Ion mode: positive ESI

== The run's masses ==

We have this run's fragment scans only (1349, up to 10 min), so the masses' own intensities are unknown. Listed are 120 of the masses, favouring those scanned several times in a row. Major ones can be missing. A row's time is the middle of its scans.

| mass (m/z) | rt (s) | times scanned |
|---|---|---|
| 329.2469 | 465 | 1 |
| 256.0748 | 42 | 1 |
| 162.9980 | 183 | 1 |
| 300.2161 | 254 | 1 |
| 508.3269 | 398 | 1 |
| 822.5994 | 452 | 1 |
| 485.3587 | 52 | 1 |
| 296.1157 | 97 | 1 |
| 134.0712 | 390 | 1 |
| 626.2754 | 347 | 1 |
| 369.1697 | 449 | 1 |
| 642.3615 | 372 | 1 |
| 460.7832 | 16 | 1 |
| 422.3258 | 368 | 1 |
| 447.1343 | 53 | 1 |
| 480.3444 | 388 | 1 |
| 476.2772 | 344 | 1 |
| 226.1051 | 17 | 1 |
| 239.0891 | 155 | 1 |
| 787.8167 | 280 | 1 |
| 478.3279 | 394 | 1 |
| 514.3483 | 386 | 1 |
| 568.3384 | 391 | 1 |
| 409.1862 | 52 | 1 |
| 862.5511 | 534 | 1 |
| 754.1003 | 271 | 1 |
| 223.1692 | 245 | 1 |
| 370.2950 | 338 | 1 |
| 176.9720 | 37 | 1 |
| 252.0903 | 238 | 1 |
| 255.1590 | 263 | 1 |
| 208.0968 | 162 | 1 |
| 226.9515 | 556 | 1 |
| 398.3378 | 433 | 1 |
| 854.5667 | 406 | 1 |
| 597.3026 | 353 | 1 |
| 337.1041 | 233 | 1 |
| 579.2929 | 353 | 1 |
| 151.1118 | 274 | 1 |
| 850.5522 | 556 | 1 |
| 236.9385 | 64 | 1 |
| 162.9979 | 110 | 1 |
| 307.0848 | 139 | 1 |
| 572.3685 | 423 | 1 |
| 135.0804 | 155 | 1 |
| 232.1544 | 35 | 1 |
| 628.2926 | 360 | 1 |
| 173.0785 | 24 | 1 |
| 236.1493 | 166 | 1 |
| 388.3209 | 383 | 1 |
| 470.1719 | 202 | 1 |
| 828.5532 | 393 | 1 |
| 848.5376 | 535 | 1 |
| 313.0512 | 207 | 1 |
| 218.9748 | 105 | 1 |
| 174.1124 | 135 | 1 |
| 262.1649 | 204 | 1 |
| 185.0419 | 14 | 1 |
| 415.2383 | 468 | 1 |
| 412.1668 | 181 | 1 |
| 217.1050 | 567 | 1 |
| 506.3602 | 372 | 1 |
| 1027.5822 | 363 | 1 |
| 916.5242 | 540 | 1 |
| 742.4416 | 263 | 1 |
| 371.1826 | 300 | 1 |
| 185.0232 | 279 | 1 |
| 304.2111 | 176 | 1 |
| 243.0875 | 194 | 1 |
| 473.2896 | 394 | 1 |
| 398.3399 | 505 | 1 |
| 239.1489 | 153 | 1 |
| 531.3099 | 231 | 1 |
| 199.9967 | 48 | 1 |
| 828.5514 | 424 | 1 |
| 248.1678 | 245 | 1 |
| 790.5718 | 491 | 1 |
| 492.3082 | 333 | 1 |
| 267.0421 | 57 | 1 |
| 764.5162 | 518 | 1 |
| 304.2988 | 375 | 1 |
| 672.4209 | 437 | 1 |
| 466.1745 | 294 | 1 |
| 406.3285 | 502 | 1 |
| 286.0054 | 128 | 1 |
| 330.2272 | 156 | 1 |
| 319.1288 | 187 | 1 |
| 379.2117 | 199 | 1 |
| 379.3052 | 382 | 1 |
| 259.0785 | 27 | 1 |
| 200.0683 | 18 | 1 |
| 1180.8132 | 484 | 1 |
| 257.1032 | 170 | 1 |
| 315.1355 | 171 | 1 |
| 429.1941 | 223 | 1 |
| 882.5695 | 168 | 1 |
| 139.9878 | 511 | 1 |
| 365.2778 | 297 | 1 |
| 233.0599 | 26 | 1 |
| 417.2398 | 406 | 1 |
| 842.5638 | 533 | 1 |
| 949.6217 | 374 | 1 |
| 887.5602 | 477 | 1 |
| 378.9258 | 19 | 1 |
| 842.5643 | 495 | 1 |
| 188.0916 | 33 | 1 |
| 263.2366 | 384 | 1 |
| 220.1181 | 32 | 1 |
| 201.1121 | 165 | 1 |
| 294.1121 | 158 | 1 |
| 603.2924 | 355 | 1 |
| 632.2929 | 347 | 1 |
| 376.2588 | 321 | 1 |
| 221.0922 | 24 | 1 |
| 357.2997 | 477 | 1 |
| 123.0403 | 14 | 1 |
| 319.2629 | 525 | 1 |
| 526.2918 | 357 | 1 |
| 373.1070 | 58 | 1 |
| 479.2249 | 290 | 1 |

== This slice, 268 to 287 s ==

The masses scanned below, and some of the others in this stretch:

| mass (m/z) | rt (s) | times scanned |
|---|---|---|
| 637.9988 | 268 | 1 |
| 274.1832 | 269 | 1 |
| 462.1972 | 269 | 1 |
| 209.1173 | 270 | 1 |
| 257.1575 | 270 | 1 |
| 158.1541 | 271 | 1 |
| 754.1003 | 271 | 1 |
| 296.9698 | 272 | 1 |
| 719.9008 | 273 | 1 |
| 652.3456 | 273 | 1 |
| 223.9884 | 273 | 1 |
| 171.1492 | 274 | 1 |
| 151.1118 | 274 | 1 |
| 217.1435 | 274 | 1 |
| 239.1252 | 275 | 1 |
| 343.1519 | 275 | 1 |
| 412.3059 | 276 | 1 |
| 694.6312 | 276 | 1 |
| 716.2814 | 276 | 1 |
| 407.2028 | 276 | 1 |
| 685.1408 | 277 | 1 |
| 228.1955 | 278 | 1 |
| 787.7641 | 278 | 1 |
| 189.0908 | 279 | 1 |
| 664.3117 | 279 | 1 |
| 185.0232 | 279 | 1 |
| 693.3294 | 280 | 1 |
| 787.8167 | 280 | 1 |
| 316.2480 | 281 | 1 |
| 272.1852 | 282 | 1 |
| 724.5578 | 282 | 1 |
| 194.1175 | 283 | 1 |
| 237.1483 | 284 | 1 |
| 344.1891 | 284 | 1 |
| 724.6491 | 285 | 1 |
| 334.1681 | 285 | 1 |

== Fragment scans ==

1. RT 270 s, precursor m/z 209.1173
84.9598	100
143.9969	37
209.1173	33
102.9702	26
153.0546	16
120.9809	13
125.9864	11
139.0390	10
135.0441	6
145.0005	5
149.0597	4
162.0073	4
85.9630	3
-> Best ion formula, uncertain: C12H17O3+. This ion alone may not settle the call. Some main peaks are unassigned, so the spectrum may be mixed.

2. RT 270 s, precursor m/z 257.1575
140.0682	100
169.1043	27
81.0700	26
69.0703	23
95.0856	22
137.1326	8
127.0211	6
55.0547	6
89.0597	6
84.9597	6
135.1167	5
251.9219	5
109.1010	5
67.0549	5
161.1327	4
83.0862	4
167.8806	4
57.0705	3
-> Best ion formula, uncertain: C14H25O2S+. This scan alone may not settle the call.

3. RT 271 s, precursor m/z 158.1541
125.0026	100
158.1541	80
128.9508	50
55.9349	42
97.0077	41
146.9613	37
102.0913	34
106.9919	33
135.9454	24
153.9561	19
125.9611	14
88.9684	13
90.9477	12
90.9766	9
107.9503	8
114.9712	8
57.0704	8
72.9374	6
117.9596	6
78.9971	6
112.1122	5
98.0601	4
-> Best ion formula, uncertain: C9H20NO+. This scan alone may not settle the call. Some main peaks are unassigned, so the spectrum may be mixed.

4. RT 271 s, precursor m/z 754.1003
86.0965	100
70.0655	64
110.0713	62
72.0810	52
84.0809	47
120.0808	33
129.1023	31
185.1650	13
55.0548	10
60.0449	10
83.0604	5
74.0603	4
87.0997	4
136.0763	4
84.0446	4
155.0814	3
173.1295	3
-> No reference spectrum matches. No formula scored well. Low-mass fragments fit 129.1023 C6H13N2O+, 120.0808 C8H10N+, 110.0713 C5H8N3+, 86.0965 C5H12N+, 84.0809 C5H10N+, 72.0810 C4H10N+, 70.0655 C4H8N+, 60.0449 C2H6NO+, 55.0548 C4H7+. Commonly read as 120.0808 (phenylalanine immonium), 110.0713 (histidine immonium), 86.0965 (leucine or isoleucine immonium), though other structures fit.

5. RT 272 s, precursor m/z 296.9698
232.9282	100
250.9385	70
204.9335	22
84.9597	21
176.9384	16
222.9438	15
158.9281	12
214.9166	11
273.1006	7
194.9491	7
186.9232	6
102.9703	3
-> Likely inorganic or metal-containing ion. (p = 0.80)

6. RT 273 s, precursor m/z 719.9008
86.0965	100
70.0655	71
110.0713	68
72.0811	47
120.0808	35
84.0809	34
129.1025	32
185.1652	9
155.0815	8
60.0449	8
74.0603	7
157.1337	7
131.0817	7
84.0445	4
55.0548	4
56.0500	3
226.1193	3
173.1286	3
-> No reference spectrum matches. No formula scored well. Low-mass fragments fit 157.1337 C8H17N2O+, 155.0815 C7H11N2O2+, 131.0817 C5H11N2O2+, 129.1025 C6H13N2O+, 120.0808 C8H10N+, 110.0713 C5H8N3+, 86.0965 C5H12N+, 84.0809 C5H10N+, 74.0603 C3H8NO+, 72.0811 C4H10N+, 70.0655 C4H8N+, 60.0449 C2H6NO+. Commonly read as 120.0808 (phenylalanine immonium), 110.0713 (histidine immonium), 86.0965 (leucine or isoleucine immonium), though other structures fit.

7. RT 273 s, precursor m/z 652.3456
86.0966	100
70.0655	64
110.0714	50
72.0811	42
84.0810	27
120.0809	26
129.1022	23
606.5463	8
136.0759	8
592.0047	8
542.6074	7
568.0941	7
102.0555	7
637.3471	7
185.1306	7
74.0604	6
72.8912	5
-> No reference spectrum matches. No formula scored well. Low-mass fragments fit 136.0759 C8H10NO+, 129.1022 C6H13N2O+, 120.0809 C8H10N+, 110.0714 C5H8N3+, 102.0555 C4H8NO2+, 86.0966 C5H12N+, 84.0810 C5H10N+, 74.0604 C3H8NO+, 72.0811 C4H10N+, 70.0655 C4H8N+. Commonly read as 120.0809 (phenylalanine immonium), 110.0714 (histidine immonium), 86.0966 (leucine or isoleucine immonium), though other structures fit.

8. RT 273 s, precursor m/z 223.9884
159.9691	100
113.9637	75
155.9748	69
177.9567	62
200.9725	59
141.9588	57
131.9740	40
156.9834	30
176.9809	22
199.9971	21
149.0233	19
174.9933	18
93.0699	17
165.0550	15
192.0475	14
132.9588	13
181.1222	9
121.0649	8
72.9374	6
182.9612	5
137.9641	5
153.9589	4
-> Likely inorganic or metal-containing ion. (p = 0.80)

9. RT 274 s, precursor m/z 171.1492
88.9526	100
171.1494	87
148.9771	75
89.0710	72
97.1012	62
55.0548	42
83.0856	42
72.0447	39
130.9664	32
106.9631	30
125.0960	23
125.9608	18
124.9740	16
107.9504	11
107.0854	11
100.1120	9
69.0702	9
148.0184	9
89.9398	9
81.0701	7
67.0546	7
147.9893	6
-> Likely formula C9H18N2O ([M+H]+, ion C9H19N2O+). (p = 0.76).
Ranked candidates for C9H18N2O [M+H]+: 3-Cyclohexyl-1,1-dimethylurea, CN(C)C(=O)NC1CCCCC1 0.19 | something else 0.81
Peak assignments: 55.0548 C4H7+ | 67.0546 C5H7+ | 69.0702 C5H9+ | 72.0447 C3H6NO+ (C6H13N lost) | 81.0701 C6H9+ (C3H10N2O lost) | 83.0856 C6H11+ (C3H8N2O lost) | 89.0710 C3H9N2O+ (C6H10 lost) | 97.1012 C7H13+ (C2H6N2O lost) | 100.1120 C6H14N+ (C3H5NO lost) | 107.0854 C8H11+ | 125.0960 C8H13O+ (CH6N2 lost) | 171.1494 precursor

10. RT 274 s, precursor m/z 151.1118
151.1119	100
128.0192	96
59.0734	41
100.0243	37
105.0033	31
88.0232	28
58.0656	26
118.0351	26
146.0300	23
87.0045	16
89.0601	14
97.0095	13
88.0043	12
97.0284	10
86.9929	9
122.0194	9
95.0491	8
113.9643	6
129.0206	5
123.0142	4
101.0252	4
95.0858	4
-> Best ion formula, uncertain: C10H15O+. This spectrum alone may not be enough to confirm it. Some main peaks are unassigned, so the spectrum may be mixed.

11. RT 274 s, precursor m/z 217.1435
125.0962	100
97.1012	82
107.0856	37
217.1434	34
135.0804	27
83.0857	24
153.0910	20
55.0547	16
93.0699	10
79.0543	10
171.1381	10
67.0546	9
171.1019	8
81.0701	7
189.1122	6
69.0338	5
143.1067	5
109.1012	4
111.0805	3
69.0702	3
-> Tentatively azelaic acid monoethyl ester, CCOC(=O)CCCCCCCC(=O)O (C11H20O4, [M+H]+). (p = 0.55).
Ranked candidates for C11H20O4 [M+H]+: azelaic acid monoethyl ester, CCOC(=O)CCCCCCCC(=O)O 0.55 | Undecanedioic acid, O=C(O)CCCCCCCCCC(=O)O 0.03 | something else 0.42
Peak assignments: 55.0547 C4H7+ | 67.0546 C5H7+ | 69.0338 C4H5O+ | 79.0543 C6H7+ | 81.0701 C6H9+ | 83.0857 C6H11+ | 93.0699 C7H9+ | 97.1012 C7H13+ | 107.0856 C8H11+ | 109.1012 C8H13+ | 125.0962 C8H13O+ (C3H8O3 lost) | 135.0804 C9H11O+ | 143.1067 C8H15O2+ (C3H6O2 lost) | 153.0910 C9H13O2+ | 171.1019 C9H15O3+ (C2H6O lost) | 171.1381 C10H19O2+ (CH2O2 lost) | 189.1122 C9H17O4+ (C2H4 lost) | 217.1434 precursor

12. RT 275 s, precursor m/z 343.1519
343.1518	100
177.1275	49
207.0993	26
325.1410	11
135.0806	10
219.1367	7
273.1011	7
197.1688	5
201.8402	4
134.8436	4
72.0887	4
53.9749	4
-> Tentatively a Zearalenol, CC1CCCC(O)CCCC=Cc2cc(O)cc(O)c2C(=O)O1 (C18H24O5, [M+Na]+). (p = 0.55).
Ranked candidates for C18H24O5 [M+Na]+: a Zearalenol, CC1CCCC(O)CCCC=Cc2cc(O)cc(O)c2C(=O)O1 0.55 | something else 0.45
Peak assignments: 135.0806 C9H11O+ | 177.1275 C12H17O+ | 207.0993 C10H16NaO3+ | 325.1410 C18H22NaO4+ (H2O lost) | 343.1518 precursor

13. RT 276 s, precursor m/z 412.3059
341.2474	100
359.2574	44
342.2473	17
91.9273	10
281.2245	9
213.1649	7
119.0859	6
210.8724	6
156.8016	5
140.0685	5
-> Likely Norcholic acid, CC(CC(=O)O)C1CCC2C3C(O)CC4CC(O)CCC4(C)C3CC(O)C12C or a close isomer (C23H38O5, [M+NH4]+). (p = 0.85). Likely class: Steroids and steroid derivatives. This scan alone may not settle the call.
Ranked candidates for C23H38O5 [M+NH4]+: Norcholic acid, CC(CC(=O)O)C1CCC2C3C(O)CC4CC(O)CCC4(C)C3CC(O)C12C 0.48 | CC(CCC(=O)O)C1CCC2C1C(O)CC1C2C(O)CC2CC(O)CCC21C 0.07 | CC(CCC(=O)O)C1CCC2C3C(O)CC4CC(O)CCC4C3CC(O)C12C 0.05 | Noravicholic acid, CC(CC(=O)O)C1C(O)CC2C3C(O)CC4CC(O)CCC4(C)C3CCC21C 0.04 | CC(CCC(=O)O)C1C(O)CC2C1CCC1C2C(O)CC2CC(O)CCC21C 0.04 | something else 0.32
Peak assignments: 119.0859 C9H11+ | 341.2474 C23H33O2+ | 359.2574 C23H35O3+ (2 H2O + NH3 lost)

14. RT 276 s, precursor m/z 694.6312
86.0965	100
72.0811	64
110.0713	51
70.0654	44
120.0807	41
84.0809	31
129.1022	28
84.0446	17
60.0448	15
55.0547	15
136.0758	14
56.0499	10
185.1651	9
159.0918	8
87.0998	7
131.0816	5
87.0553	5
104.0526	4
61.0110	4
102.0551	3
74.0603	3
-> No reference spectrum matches. No formula scored well. Low-mass fragments fit 159.0918 C10H11N2+, 136.0758 C8H10NO+, 129.1022 C6H13N2O+, 120.0807 C8H10N+, 110.0713 C5H8N3+, 86.0965 C5H12N+, 84.0809 C5H10N+, 84.0446 C4H6NO+, 72.0811 C4H10N+, 70.0654 C4H8N+, 60.0448 C2H6NO+, 56.0499 C3H6N+, 55.0547 C4H7+. Commonly read as 120.0807 (phenylalanine immonium), 110.0713 (histidine immonium), 86.0965 (leucine or isoleucine immonium), though other structures fit.

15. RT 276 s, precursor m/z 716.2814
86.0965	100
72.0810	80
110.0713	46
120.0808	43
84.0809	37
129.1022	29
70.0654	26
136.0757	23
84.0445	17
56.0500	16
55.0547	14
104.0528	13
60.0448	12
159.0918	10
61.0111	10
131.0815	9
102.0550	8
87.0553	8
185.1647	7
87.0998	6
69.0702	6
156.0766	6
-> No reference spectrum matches. Tentative formulas, best first: C38H42N3O11+ 0.16. Low-mass fragments fit 159.0918 C10H11N2+, 156.0766 C6H10N3O2+, 136.0757 C8H10NO+, 131.0815 C5H11N2O2+, 129.1022 C6H13N2O+, 120.0808 C8H10N+, 110.0713 C5H8N3+, 102.0550 C4H8NO2+, 87.0553 C3H7N2O+, 86.0965 C5H12N+, 84.0809 C5H10N+, 84.0445 C4H6NO+, 72.0810 C4H10N+, 70.0654 C4H8N+, 69.0702 C5H9+, 60.0448 C2H6NO+, 56.0500 C3H6N+, 55.0547 C4H7+. Commonly read as 136.0757 (tyrosine immonium), 120.0808 (phenylalanine immonium), 110.0713 (histidine immonium), though other structures fit.

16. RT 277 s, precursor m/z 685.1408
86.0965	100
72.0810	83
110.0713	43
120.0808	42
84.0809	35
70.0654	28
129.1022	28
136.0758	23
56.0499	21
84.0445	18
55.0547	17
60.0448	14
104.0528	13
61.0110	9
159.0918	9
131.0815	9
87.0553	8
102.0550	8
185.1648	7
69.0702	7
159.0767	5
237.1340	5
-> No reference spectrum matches. No formula scored well. Low-mass fragments fit 159.0918 C10H11N2+, 159.0767 C6H11N2O3+, 136.0758 C8H10NO+, 131.0815 C5H11N2O2+, 129.1022 C6H13N2O+, 120.0808 C8H10N+, 110.0713 C5H8N3+, 102.0550 C4H8NO2+, 87.0553 C3H7N2O+, 86.0965 C5H12N+, 84.0809 C5H10N+, 84.0445 C4H6NO+, 72.0810 C4H10N+, 70.0654 C4H8N+, 69.0702 C5H9+, 60.0448 C2H6NO+, 56.0499 C3H6N+, 55.0547 C4H7+. Commonly read as 136.0758 (tyrosine immonium), 120.0808 (phenylalanine immonium), 110.0713 (histidine immonium), though other structures fit.

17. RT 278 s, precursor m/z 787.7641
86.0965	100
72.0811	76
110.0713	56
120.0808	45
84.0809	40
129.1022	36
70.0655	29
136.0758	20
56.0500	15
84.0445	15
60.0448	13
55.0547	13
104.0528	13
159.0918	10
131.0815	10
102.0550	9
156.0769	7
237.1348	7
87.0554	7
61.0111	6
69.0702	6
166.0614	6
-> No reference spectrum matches. No formula scored well. Low-mass fragments fit 159.0918 C10H11N2+, 156.0769 C6H10N3O2+, 136.0758 C8H10NO+, 131.0815 C5H11N2O2+, 129.1022 C6H13N2O+, 120.0808 C8H10N+, 110.0713 C5H8N3+, 102.0550 C4H8NO2+, 87.0554 C3H7N2O+, 86.0965 C5H12N+, 84.0809 C5H10N+, 84.0445 C4H6NO+, 72.0811 C4H10N+, 70.0655 C4H8N+, 69.0702 C5H9+, 60.0448 C2H6NO+, 56.0500 C3H6N+, 55.0547 C4H7+. Commonly read as 136.0758 (tyrosine immonium), 120.0808 (phenylalanine immonium), 110.0713 (histidine immonium), though other structures fit.

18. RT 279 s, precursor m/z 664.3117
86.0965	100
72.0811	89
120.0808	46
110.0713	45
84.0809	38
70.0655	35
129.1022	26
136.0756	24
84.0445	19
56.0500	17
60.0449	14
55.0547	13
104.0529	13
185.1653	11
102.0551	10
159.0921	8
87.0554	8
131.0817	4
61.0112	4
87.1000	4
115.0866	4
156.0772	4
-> Best ion formula, uncertain: C33H42N7O8+. This spectrum alone may not be enough to confirm it. (p = 0.56).
Ranked candidates for C33H41N7O8 [M+H]+: CC(O)C(N)C(=O)NC(Cc1ccc(O)cc1)C(=O)NC(Cc1ccccc1)C(=O)N1CCCC1C(=O)NC(Cc1cnc[nH]1)C(=O)O (in silico) 0.11 | something else 0.89
Peak assignments: 55.0547 C4H7+ | 56.0500 C3H6N+ | 60.0449 C2H6NO+ | 70.0655 C4H8N+ | 72.0811 C4H10N+ | 84.0445 C4H6NO+ | 84.0809 C5H10N+ | 86.0965 C5H12N+ | 87.0554 C3H7N2O+ | 102.0551 C4H8NO2+ | 110.0713 C5H8N3+ | 120.0808 C8H10N+ | 129.1022 C6H13N2O+ | 131.0817 C5H11N2O2+ | 136.0756 C8H10NO+ | 159.0921 C10H11N2+ | 185.1653 C10H21N2O+

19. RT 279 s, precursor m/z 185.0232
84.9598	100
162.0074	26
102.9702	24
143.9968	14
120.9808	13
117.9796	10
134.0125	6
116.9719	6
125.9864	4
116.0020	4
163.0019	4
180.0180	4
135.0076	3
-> Reads as calcium adduct ion (CaC5H9N2O3+). (p = 0.93)

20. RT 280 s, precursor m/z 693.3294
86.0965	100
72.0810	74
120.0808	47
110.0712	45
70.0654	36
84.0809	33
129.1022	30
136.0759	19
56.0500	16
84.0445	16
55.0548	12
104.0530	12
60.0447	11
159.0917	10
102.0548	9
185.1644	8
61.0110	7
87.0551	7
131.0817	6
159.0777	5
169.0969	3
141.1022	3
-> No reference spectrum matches. Tentative formulas, best first: C28H49N6O14+ 0.17. Low-mass fragments fit 159.0917 C10H11N2+, 136.0759 C8H10NO+, 131.0817 C5H11N2O2+, 129.1022 C6H13N2O+, 120.0808 C8H10N+, 110.0712 C5H8N3+, 102.0548 C4H8NO2+, 87.0551 C3H7N2O+, 86.0965 C5H12N+, 84.0809 C5H10N+, 84.0445 C4H6NO+, 72.0810 C4H10N+, 70.0654 C4H8N+, 60.0447 C2H6NO+, 56.0500 C3H6N+, 55.0548 C4H7+. Commonly read as 136.0759 (tyrosine immonium), 120.0808 (phenylalanine immonium), 110.0712 (histidine immonium), though other structures fit.

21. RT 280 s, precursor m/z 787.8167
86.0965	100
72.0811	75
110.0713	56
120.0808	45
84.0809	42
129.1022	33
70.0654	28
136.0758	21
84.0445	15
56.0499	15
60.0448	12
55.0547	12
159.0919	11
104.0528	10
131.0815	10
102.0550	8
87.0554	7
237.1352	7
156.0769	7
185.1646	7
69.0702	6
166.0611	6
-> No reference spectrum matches. No formula scored well. Low-mass fragments fit 159.0919 C10H11N2+, 156.0769 C6H10N3O2+, 136.0758 C8H10NO+, 131.0815 C5H11N2O2+, 129.1022 C6H13N2O+, 120.0808 C8H10N+, 110.0713 C5H8N3+, 102.0550 C4H8NO2+, 87.0554 C3H7N2O+, 86.0965 C5H12N+, 84.0809 C5H10N+, 84.0445 C4H6NO+, 72.0811 C4H10N+, 70.0654 C4H8N+, 69.0702 C5H9+, 60.0448 C2H6NO+, 56.0499 C3H6N+, 55.0547 C4H7+. Commonly read as 136.0758 (tyrosine immonium), 120.0808 (phenylalanine immonium), 110.0713 (histidine immonium), though other structures fit.

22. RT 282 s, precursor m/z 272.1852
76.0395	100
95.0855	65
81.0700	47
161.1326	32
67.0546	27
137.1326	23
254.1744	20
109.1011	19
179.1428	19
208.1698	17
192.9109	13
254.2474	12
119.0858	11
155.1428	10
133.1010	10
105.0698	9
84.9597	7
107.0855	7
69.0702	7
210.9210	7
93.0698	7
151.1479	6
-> A weak lead: FA 12:1;O amide of glycine, C14H25NO4, [M+H]+. (p = 0.63).
Peak assignments: 67.0546 C5H7+ | 69.0702 C5H9+ | 76.0395 C2H6NO2+ | 81.0700 C6H9+ | 93.0698 C7H9+ | 95.0855 C7H11+ | 105.0698 C8H9+ | 107.0855 C8H11+ | 109.1011 C8H13+ | 119.0858 C9H11+ | 133.1010 C10H13+ | 137.1326 C10H17+ | 151.1479 C11H19+ | 155.1428 C10H19O+ | 161.1326 C12H17+ | 179.1428 C12H19O+ (C2H7NO3 lost) | 208.1698 C13H22NO+ (CH2O2 + H2O lost) | 254.1744 C14H24NO3+ (H2O lost)

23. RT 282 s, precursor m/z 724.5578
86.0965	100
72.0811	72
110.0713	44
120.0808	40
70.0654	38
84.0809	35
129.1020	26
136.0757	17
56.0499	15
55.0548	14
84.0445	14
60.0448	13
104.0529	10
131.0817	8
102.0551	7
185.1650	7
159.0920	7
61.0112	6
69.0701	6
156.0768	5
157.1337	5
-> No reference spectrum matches. No formula scored well. Low-mass fragments fit 159.0920 C10H11N2+, 156.0768 C6H10N3O2+, 136.0757 C8H10NO+, 131.0817 C5H11N2O2+, 129.1020 C6H13N2O+, 120.0808 C8H10N+, 110.0713 C5H8N3+, 102.0551 C4H8NO2+, 86.0965 C5H12N+, 84.0809 C5H10N+, 84.0445 C4H6NO+, 72.0811 C4H10N+, 70.0654 C4H8N+, 69.0701 C5H9+, 60.0448 C2H6NO+, 56.0499 C3H6N+, 55.0548 C4H7+. Commonly read as 136.0757 (tyrosine immonium), 120.0808 (phenylalanine immonium), 110.0713 (histidine immonium), though other structures fit.

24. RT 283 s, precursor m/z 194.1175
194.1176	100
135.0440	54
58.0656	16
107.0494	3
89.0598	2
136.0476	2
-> Tentatively (4-carboxyphenyl)methyl-trimethylazanium, C[N+](C)(C)Cc1ccc(C(=O)O)cc1 (C11H16NO2, [M]+). (p = 0.58).
Ranked candidates for C11H16NO2 [M]+: (4-carboxyphenyl)methyl-trimethylazanium, C[N+](C)(C)Cc1ccc(C(=O)O)cc1 0.58 | (3-carboxyphenyl)methyl-trimethylazanium, C[N+](C)(C)Cc1cccc(C(=O)O)c1 0.06 | something else 0.36
Peak assignments: 58.0656 C3H8N+ | 107.0494 C7H7O+ (C4H9NO lost) | 135.0440 C8H7O2+ (C3H9N lost) | 194.1176 precursor

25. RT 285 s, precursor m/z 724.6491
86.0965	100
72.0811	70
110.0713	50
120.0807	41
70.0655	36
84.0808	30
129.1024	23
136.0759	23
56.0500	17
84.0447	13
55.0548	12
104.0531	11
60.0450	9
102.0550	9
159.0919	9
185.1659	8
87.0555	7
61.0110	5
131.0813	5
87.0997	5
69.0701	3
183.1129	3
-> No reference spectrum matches. No formula scored well. Low-mass fragments fit 159.0919 C10H11N2+, 136.0759 C8H10NO+, 129.1024 C6H13N2O+, 120.0807 C8H10N+, 110.0713 C5H8N3+, 102.0550 C4H8NO2+, 87.0555 C3H7N2O+, 86.0965 C5H12N+, 84.0808 C5H10N+, 84.0447 C4H6NO+, 72.0811 C4H10N+, 70.0655 C4H8N+, 60.0450 C2H6NO+, 56.0500 C3H6N+, 55.0548 C4H7+. Commonly read as 136.0759 (tyrosine immonium), 120.0807 (phenylalanine immonium), 110.0713 (histidine immonium), though other structures fit.

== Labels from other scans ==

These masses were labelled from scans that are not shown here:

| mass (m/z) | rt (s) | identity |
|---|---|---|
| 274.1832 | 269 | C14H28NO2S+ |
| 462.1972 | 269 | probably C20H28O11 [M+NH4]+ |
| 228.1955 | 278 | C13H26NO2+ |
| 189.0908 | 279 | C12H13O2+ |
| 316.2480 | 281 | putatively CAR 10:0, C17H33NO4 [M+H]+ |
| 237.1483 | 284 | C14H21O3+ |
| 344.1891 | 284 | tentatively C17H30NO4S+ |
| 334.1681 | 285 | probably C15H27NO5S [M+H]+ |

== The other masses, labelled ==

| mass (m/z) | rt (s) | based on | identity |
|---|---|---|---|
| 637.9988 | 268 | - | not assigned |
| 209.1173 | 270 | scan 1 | tentatively C12H17O3+ (the spectrum may be mixed) |
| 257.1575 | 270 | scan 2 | tentatively C14H25O2S+ |
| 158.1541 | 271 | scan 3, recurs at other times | tentatively C9H20NO+ (the spectrum may be mixed) (perhaps background, or a peak's tail) |
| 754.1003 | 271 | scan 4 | not assigned |
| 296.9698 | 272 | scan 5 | probably an inorganic or metal-containing ion |
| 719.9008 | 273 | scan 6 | not assigned |
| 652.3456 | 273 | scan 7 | not assigned |
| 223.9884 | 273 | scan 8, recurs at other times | probably an inorganic or metal-containing ion (perhaps background, or a peak's tail) |
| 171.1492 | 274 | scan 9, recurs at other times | probably C9H18N2O [M+H]+ (perhaps background, or a peak's tail) |
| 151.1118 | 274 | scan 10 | tentatively C10H15O+ (the spectrum may be mixed) |
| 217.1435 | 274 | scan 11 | tentatively azelaic acid monoethyl ester, C11H20O4 [M+H]+ |
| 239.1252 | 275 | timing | probably [M+Na]+ of the molecule that gives 217.1435 (tentatively azelaic acid monoethyl ester) |
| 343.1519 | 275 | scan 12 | tentatively a Zearalenol, C18H24O5 [M+Na]+ |
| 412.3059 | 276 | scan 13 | likely Norcholic acid or an isomer, C23H38O5 [M+NH4]+ |
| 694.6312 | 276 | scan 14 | not assigned |
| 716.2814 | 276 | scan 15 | not assigned |
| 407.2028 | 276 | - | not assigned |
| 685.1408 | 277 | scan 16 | not assigned |
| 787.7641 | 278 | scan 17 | not assigned |
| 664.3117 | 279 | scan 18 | tentatively C33H42N7O8+ |
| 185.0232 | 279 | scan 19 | probably a calcium adduct ion |
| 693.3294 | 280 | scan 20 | not assigned |
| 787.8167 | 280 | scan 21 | not assigned |
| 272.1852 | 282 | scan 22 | tentatively FA 12:1;O amide of glycine, C14H25NO4 [M+H]+ |
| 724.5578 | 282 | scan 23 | not assigned |
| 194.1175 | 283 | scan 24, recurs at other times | tentatively (4-carboxyphenyl)methyl-trimethylazanium, C11H16NO2 [M]+, usually a lab contaminant (perhaps background, or a peak's tail) |
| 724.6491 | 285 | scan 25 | not assigned |

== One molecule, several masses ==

- At 274 s, 2 masses probably come from one molecule, tentatively azelaic acid monoethyl ester (C11H20O4): 217.1435 [M+H]+ and 239.1252 [M+Na]+.